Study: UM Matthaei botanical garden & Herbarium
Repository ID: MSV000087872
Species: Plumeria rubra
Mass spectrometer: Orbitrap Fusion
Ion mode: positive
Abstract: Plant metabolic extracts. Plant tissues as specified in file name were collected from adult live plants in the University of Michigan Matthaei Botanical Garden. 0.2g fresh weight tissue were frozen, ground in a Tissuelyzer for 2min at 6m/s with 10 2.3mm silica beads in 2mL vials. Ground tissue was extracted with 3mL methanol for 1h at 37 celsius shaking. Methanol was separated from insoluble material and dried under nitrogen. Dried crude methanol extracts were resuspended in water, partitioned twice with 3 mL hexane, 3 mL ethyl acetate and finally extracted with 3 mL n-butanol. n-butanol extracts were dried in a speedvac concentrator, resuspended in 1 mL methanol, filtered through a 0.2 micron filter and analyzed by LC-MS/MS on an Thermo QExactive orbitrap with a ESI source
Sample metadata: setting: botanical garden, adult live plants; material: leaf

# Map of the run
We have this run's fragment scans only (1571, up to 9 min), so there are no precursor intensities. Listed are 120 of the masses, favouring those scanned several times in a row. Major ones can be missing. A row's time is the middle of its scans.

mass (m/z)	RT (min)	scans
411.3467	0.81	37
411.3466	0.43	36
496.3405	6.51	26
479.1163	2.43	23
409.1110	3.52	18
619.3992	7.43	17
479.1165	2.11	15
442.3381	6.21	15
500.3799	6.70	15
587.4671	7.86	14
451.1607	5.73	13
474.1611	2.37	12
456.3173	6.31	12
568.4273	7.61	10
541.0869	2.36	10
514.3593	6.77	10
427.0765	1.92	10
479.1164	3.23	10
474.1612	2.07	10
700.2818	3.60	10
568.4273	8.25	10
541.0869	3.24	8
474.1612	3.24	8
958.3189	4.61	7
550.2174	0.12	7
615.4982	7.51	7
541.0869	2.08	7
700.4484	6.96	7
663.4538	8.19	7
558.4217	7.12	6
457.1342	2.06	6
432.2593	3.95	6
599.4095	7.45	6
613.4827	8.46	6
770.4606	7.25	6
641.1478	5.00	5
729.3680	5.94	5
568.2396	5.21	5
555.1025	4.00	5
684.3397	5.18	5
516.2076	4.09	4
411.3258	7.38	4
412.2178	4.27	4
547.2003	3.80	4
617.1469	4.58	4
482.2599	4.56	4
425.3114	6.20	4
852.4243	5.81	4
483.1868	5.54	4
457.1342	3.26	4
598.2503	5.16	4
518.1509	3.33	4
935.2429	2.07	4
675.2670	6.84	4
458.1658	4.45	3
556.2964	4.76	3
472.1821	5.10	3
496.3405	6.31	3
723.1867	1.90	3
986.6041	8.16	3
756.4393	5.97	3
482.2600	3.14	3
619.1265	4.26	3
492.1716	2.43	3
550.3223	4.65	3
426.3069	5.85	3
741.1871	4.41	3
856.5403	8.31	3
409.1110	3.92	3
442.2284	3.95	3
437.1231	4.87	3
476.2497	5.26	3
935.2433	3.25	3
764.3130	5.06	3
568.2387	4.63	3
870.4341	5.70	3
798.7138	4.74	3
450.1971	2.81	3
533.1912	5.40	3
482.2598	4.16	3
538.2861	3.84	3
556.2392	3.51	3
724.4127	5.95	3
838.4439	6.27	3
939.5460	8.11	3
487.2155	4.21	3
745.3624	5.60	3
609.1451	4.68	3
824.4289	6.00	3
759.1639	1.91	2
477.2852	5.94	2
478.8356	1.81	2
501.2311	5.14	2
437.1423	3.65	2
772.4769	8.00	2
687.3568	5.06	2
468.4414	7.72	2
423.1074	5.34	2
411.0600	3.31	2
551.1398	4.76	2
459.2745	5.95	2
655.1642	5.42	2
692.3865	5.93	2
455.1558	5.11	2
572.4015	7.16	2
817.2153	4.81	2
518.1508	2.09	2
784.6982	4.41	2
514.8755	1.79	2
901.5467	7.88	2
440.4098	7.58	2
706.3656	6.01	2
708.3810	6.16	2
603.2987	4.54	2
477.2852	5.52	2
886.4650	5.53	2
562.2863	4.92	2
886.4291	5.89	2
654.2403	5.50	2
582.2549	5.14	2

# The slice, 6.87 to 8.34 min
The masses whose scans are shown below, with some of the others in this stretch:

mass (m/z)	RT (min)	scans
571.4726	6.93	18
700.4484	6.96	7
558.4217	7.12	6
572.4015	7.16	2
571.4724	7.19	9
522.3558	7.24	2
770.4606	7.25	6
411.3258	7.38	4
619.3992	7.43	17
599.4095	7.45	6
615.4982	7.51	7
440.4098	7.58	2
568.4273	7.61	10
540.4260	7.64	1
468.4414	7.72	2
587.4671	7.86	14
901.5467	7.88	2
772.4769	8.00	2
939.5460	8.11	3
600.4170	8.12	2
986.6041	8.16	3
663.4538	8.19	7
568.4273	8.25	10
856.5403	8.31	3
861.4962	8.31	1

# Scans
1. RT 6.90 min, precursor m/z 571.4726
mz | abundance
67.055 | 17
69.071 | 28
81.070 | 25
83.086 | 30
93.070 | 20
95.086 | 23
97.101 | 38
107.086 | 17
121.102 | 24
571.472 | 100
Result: Best ion formula, uncertain: C37H63O4+.
Assigned peaks: 67.055: C5H7+; 69.071: C5H9+; 81.070: C6H9+; 83.086: C6H11+; 93.070: C7H9+; 95.086: C7H11+; 97.101: C7H13+; 107.086: C8H11+; 121.102: C9H13+; 571.472: precursor

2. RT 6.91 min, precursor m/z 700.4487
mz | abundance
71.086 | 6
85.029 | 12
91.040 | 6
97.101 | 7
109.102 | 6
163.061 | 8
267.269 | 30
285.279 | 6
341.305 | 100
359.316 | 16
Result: Best ion formula, uncertain: C33H66NO14+.
Assigned peaks: 71.086: C5H11+; 85.029: C4H5O2+; 91.040: C3H7O3+; 97.101: C7H13+; 109.102: C8H13+; 163.061: C6H11O5+; 267.269: C18H35O+; 285.279: C18H37O2+; 341.305: C21H41O3+; 359.316: C21H43O4+

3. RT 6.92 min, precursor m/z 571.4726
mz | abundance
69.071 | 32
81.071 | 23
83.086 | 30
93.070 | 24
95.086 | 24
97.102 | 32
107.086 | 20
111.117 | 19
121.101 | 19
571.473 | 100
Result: Best ion formula, uncertain: C37H63O4+.
Assigned peaks: 69.071: C5H9+; 81.071: C6H9+; 83.086: C6H11+; 93.070: C7H9+; 95.086: C7H11+; 97.102: C7H13+; 107.086: C8H11+; 111.117: C8H15+; 121.101: C9H13+; 571.473: precursor

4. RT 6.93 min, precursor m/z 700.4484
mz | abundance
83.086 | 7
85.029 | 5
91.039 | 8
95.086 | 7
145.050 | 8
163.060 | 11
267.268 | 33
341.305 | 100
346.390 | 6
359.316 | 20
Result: Best ion formula, uncertain: C33H66NO14+.
Assigned peaks: 83.086: C6H11+; 85.029: C4H5O2+; 91.039: C3H7O3+; 95.086: C7H11+; 145.050: C6H9O4+; 163.060: C6H11O5+; 267.268: C18H35O+; 341.305: C21H41O3+; 359.316: C21H43O4+

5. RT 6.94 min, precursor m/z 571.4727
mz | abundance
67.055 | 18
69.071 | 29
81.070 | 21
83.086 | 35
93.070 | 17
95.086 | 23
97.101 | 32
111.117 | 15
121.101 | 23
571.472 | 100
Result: Best ion formula, uncertain: C37H63O4+.
Assigned peaks: 67.055: C5H7+; 69.071: C5H9+; 81.070: C6H9+; 83.086: C6H11+; 93.070: C7H9+; 95.086: C7H11+; 97.101: C7H13+; 111.117: C8H15+; 121.101: C9H13+; 571.472: precursor

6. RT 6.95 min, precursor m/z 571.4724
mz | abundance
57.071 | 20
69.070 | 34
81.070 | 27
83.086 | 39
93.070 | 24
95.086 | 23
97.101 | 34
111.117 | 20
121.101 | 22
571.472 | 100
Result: Best ion formula, uncertain: C37H63O4+.
Assigned peaks: 57.071: C4H9+; 69.070: C5H9+; 81.070: C6H9+; 83.086: C6H11+; 93.070: C7H9+; 95.086: C7H11+; 97.101: C7H13+; 111.117: C8H15+; 121.101: C9H13+; 571.472: precursor

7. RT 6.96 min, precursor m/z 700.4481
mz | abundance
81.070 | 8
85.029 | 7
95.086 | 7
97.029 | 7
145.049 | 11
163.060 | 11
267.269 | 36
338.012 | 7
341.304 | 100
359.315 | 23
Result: Best ion formula, uncertain: C33H66NO14+.
Assigned peaks: 81.070: C6H9+; 85.029: C4H5O2+; 95.086: C7H11+; 97.029: C5H5O2+; 145.049: C6H9O4+; 163.060: C6H11O5+; 267.269: C18H35O+; 341.304: C21H41O3+; 359.315: C21H43O4+

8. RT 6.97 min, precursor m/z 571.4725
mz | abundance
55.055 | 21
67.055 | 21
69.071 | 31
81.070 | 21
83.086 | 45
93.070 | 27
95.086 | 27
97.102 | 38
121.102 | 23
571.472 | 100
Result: Best ion formula, uncertain: C37H63O4+.
Assigned peaks: 55.055: C4H7+; 67.055: C5H7+; 69.071: C5H9+; 81.070: C6H9+; 83.086: C6H11+; 93.070: C7H9+; 95.086: C7H11+; 97.102: C7H13+; 121.102: C9H13+; 571.472: precursor

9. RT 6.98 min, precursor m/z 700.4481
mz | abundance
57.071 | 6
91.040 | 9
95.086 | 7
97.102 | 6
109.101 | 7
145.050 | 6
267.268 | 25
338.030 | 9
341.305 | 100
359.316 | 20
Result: Best ion formula, uncertain: C33H66NO14+.
Assigned peaks: 57.071: C4H9+; 91.040: C3H7O3+; 95.086: C7H11+; 97.102: C7H13+; 109.101: C8H13+; 145.050: C6H9O4+; 267.268: C18H35O+; 341.305: C21H41O3+; 359.316: C21H43O4+

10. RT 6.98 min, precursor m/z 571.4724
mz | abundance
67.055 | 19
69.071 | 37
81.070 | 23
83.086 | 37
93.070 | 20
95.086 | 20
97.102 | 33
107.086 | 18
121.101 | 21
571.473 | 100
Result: Best ion formula, uncertain: C37H63O4+.
Assigned peaks: 67.055: C5H7+; 69.071: C5H9+; 81.070: C6H9+; 83.086: C6H11+; 93.070: C7H9+; 95.086: C7H11+; 97.102: C7H13+; 107.086: C8H11+; 121.101: C9H13+; 571.473: precursor

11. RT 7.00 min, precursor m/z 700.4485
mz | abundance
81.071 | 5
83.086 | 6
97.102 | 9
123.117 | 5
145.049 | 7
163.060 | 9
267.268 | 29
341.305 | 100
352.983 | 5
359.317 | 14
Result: Best ion formula, uncertain: C33H66NO14+.
Assigned peaks: 81.071: C6H9+; 83.086: C6H11+; 97.102: C7H13+; 123.117: C9H15+; 145.049: C6H9O4+; 163.060: C6H11O5+; 267.268: C18H35O+; 341.305: C21H41O3+; 359.317: C21H43O4+

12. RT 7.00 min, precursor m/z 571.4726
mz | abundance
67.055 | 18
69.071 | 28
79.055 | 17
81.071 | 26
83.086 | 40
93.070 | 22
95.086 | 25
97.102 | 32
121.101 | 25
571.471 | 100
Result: Best ion formula, uncertain: C37H63O4+.
Assigned peaks: 67.055: C5H7+; 69.071: C5H9+; 79.055: C6H7+; 81.071: C6H9+; 83.086: C6H11+; 93.070: C7H9+; 95.086: C7H11+; 97.102: C7H13+; 121.101: C9H13+; 571.471: precursor

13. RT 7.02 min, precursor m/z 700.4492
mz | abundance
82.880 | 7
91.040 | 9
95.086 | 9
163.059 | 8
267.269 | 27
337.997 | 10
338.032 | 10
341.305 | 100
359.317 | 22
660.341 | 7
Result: Best ion formula, uncertain: C33H66NO14+.
Assigned peaks: 91.040: C3H7O3+; 95.086: C7H11+; 163.059: C6H11O5+; 267.269: C18H35O+; 341.305: C21H41O3+; 359.317: C21H43O4+

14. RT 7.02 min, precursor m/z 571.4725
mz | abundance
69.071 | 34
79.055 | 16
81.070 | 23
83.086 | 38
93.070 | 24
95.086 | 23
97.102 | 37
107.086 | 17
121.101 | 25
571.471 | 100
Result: Best ion formula, uncertain: C37H63O4+.
Assigned peaks: 69.071: C5H9+; 79.055: C6H7+; 81.070: C6H9+; 83.086: C6H11+; 93.070: C7H9+; 95.086: C7H11+; 97.102: C7H13+; 107.086: C8H11+; 121.101: C9H13+; 571.471: precursor

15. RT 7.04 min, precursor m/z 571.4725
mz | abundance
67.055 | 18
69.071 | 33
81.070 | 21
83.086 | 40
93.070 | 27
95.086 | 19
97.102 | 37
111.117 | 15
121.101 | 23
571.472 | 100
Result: Best ion formula, uncertain: C37H63O4+.
Assigned peaks: 67.055: C5H7+; 69.071: C5H9+; 81.070: C6H9+; 83.086: C6H11+; 93.070: C7H9+; 95.086: C7H11+; 97.102: C7H13+; 111.117: C8H15+; 121.101: C9H13+; 571.472: precursor

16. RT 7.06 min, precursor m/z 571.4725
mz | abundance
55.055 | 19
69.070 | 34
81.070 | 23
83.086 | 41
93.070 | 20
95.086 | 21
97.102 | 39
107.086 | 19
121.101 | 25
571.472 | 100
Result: Best ion formula, uncertain: C37H63O4+.
Assigned peaks: 55.055: C4H7+; 69.070: C5H9+; 81.070: C6H9+; 83.086: C6H11+; 93.070: C7H9+; 95.086: C7H11+; 97.102: C7H13+; 107.086: C8H11+; 121.101: C9H13+; 571.472: precursor

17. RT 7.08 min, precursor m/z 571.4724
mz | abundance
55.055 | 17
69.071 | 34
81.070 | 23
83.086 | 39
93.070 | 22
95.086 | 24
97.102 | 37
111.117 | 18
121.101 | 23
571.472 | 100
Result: Best ion formula, uncertain: C37H63O4+.
Assigned peaks: 55.055: C4H7+; 69.071: C5H9+; 81.070: C6H9+; 83.086: C6H11+; 93.070: C7H9+; 95.086: C7H11+; 97.102: C7H13+; 111.117: C8H15+; 121.101: C9H13+; 571.472: precursor

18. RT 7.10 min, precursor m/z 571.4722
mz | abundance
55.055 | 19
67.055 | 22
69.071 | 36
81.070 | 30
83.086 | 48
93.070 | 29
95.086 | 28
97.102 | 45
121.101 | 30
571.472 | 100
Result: Best ion formula, uncertain: C37H63O4+.
Assigned peaks: 55.055: C4H7+; 67.055: C5H7+; 69.071: C5H9+; 81.070: C6H9+; 83.086: C6H11+; 93.070: C7H9+; 95.086: C7H11+; 97.102: C7H13+; 121.101: C9H13+; 571.472: precursor

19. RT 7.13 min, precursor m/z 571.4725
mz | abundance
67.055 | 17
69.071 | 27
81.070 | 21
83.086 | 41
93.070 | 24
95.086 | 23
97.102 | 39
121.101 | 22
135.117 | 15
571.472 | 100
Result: Best ion formula, uncertain: C37H63O4+.
Assigned peaks: 67.055: C5H7+; 69.071: C5H9+; 81.070: C6H9+; 83.086: C6H11+; 93.070: C7H9+; 95.086: C7H11+; 97.102: C7H13+; 121.101: C9H13+; 135.117: C10H15+; 571.472: precursor

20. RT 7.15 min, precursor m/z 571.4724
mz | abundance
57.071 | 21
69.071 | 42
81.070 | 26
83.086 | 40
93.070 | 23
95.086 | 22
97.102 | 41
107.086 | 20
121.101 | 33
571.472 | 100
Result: Best ion formula, uncertain: C37H63O4+.
Assigned peaks: 57.071: C4H9+; 69.071: C5H9+; 81.070: C6H9+; 83.086: C6H11+; 93.070: C7H9+; 95.086: C7H11+; 97.102: C7H13+; 107.086: C8H11+; 121.101: C9H13+; 571.472: precursor

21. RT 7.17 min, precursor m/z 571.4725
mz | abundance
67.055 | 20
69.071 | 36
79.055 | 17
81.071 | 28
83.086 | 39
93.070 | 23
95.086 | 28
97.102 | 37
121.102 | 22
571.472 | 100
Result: Best ion formula, uncertain: C37H63O4+.
Assigned peaks: 67.055: C5H7+; 69.071: C5H9+; 79.055: C6H7+; 81.071: C6H9+; 83.086: C6H11+; 93.070: C7H9+; 95.086: C7H11+; 97.102: C7H13+; 121.102: C9H13+; 571.472: precursor

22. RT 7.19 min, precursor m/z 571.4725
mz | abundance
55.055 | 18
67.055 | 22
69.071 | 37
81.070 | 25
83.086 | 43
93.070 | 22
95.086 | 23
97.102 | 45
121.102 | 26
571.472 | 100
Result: Best ion formula, uncertain: C37H63O4+.
Assigned peaks: 55.055: C4H7+; 67.055: C5H7+; 69.071: C5H9+; 81.070: C6H9+; 83.086: C6H11+; 93.070: C7H9+; 95.086: C7H11+; 97.102: C7H13+; 121.102: C9H13+; 571.472: precursor

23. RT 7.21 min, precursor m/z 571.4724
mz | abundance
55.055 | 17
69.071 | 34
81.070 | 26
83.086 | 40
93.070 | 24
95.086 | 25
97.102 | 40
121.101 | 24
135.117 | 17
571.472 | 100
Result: Best ion formula, uncertain: C37H63O4+.
Assigned peaks: 55.055: C4H7+; 69.071: C5H9+; 81.070: C6H9+; 83.086: C6H11+; 93.070: C7H9+; 95.086: C7H11+; 97.102: C7H13+; 121.101: C9H13+; 135.117: C10H15+; 571.472: precursor

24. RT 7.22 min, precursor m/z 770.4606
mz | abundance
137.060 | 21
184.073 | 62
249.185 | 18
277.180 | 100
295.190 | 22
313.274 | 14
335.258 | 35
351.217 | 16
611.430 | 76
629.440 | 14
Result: Precursor loses C2H8NO4P to 629.440. Small ions: 137.060 C8H9O2+.

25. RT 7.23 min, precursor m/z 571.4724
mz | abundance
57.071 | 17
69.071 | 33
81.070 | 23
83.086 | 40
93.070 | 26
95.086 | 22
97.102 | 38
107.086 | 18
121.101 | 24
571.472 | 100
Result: Best ion formula, uncertain: C37H63O4+.
Assigned peaks: 57.071: C4H9+; 69.071: C5H9+; 81.070: C6H9+; 83.086: C6H11+; 93.070: C7H9+; 95.086: C7H11+; 97.102: C7H13+; 107.086: C8H11+; 121.101: C9H13+; 571.472: precursor

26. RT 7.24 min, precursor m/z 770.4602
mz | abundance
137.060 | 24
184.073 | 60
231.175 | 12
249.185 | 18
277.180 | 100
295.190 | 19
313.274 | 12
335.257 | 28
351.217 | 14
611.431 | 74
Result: Small ions: 137.060 C8H9O2+.

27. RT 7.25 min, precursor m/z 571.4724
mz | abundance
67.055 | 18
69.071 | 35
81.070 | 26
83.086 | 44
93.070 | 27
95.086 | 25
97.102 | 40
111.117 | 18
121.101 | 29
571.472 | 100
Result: Best ion formula, uncertain: C37H63O4+.
Assigned peaks: 67.055: C5H7+; 69.071: C5H9+; 81.070: C6H9+; 83.086: C6H11+; 93.070: C7H9+; 95.086: C7H11+; 97.102: C7H13+; 111.117: C8H15+; 121.101: C9H13+; 571.472: precursor

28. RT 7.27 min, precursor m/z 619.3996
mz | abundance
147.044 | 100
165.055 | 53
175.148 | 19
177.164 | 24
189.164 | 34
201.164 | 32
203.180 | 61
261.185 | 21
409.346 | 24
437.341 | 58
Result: [M+H]+ of C39H54O6; a weak lead is 3-O-cis-Coumaroylmaslinic acid, CC1(C)CCC2(C(=O)O)CCC3(C)C(=CCC4C5(C)CC(O)C(OC(=O)C=Cc6ccc(O)cc6)C(C)(C)C5CCC43C)C2C1 or something close to it. Estimated probability 0.52. Likely class: Prenol lipids.
Chance of each structure for C39H54O6 [M+H]+: 3-O-cis-Coumaroylmaslinic acid, CC1(C)CCC2(C(=O)O)CCC3(C)C(=CCC4C5(C)CC(O)C(OC(=O)C=Cc6ccc(O)cc6)C(C)(C)C5CCC43C)C2C1 17%; CC1CCC2(C(=O)O)CCC3(C)C(=CCC4C5(C)CC(O)C(OC(=O)C=Cc6ccc(O)cc6)C(C)(C)C5CCC43C)C2C1C 9%; not listed 74%
Assigned peaks: 147.044: C9H7O2+; 165.055: C9H9O3+; 175.148: C13H19+; 177.164: C13H21+; 189.164: C14H21+; 201.164: C15H21+; 203.180: C15H23+; 261.185: C17H25O2+; 409.346: C29H45O+; 437.341: C30H45O2+

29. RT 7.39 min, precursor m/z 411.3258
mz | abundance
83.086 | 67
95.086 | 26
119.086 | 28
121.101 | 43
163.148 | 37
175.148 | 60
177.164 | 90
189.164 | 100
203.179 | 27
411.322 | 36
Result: Ion formula C28H43O2+; adduct and structure open. Estimated probability 1.00.
Chance of each structure for C28H44O3 [M+H-H2O]+: CC1CCCC2(C(=O)O)CCC3(C)C(=CCC4C5(C)CCC(O)C(C)C5CCC43C)C12 6%; CC1CCC2(C(=O)O)CCC3(C)C(=CCC4C5(C)CCC(O)CC5CCC43C)C2C1C 4%; not listed 90%
Assigned peaks: 83.086: C6H11+; 95.086: C7H11+; 119.086: C9H11+; 121.101: C9H13+; 163.148: C12H19+; 175.148: C13H19+; 177.164: C13H21+; 189.164: C14H21+; 203.179: C15H23+; 411.322: precursor

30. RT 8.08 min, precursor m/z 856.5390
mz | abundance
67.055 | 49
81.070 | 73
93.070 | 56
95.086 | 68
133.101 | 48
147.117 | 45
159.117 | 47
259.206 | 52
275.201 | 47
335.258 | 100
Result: Best ion formula, uncertain: C45H78NO14+. This ion alone may not settle the call. Estimated probability 0.59.
Assigned peaks: 67.055: C5H7+; 81.070: C6H9+; 93.070: C7H9+; 95.086: C7H11+; 133.101: C10H13+; 147.117: C11H15+; 159.117: C12H15+; 259.206: C18H27O+; 275.201: C18H27O2+; 335.258: C21H35O3+

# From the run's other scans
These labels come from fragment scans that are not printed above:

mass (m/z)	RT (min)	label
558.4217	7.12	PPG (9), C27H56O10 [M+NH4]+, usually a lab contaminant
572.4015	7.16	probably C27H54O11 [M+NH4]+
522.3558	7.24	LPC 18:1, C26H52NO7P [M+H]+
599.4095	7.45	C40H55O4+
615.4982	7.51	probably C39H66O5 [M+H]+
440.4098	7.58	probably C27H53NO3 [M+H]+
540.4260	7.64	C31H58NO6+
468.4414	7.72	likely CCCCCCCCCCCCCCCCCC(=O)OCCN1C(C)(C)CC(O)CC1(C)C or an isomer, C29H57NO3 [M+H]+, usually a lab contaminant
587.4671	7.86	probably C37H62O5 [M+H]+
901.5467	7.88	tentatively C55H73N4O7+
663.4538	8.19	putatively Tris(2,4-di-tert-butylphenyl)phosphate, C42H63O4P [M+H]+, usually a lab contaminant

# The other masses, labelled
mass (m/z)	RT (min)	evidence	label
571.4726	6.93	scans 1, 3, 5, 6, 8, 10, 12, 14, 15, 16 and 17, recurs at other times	tentatively C37H63O4+ (perhaps background, or a peak's tail)
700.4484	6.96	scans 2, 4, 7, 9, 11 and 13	tentatively C33H66NO14+
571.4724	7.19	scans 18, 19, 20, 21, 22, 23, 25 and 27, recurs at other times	tentatively C37H63O4+ (perhaps background, or a peak's tail)
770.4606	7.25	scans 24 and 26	unknown
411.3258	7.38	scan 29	C28H43O2+
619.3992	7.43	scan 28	tentatively 3-O-cis-Coumaroylmaslinic acid or an isomer, C39H54O6 [M+H]+
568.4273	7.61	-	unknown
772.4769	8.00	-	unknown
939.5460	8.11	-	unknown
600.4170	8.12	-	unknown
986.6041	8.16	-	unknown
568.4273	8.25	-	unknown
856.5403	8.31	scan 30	tentatively C45H78NO14+
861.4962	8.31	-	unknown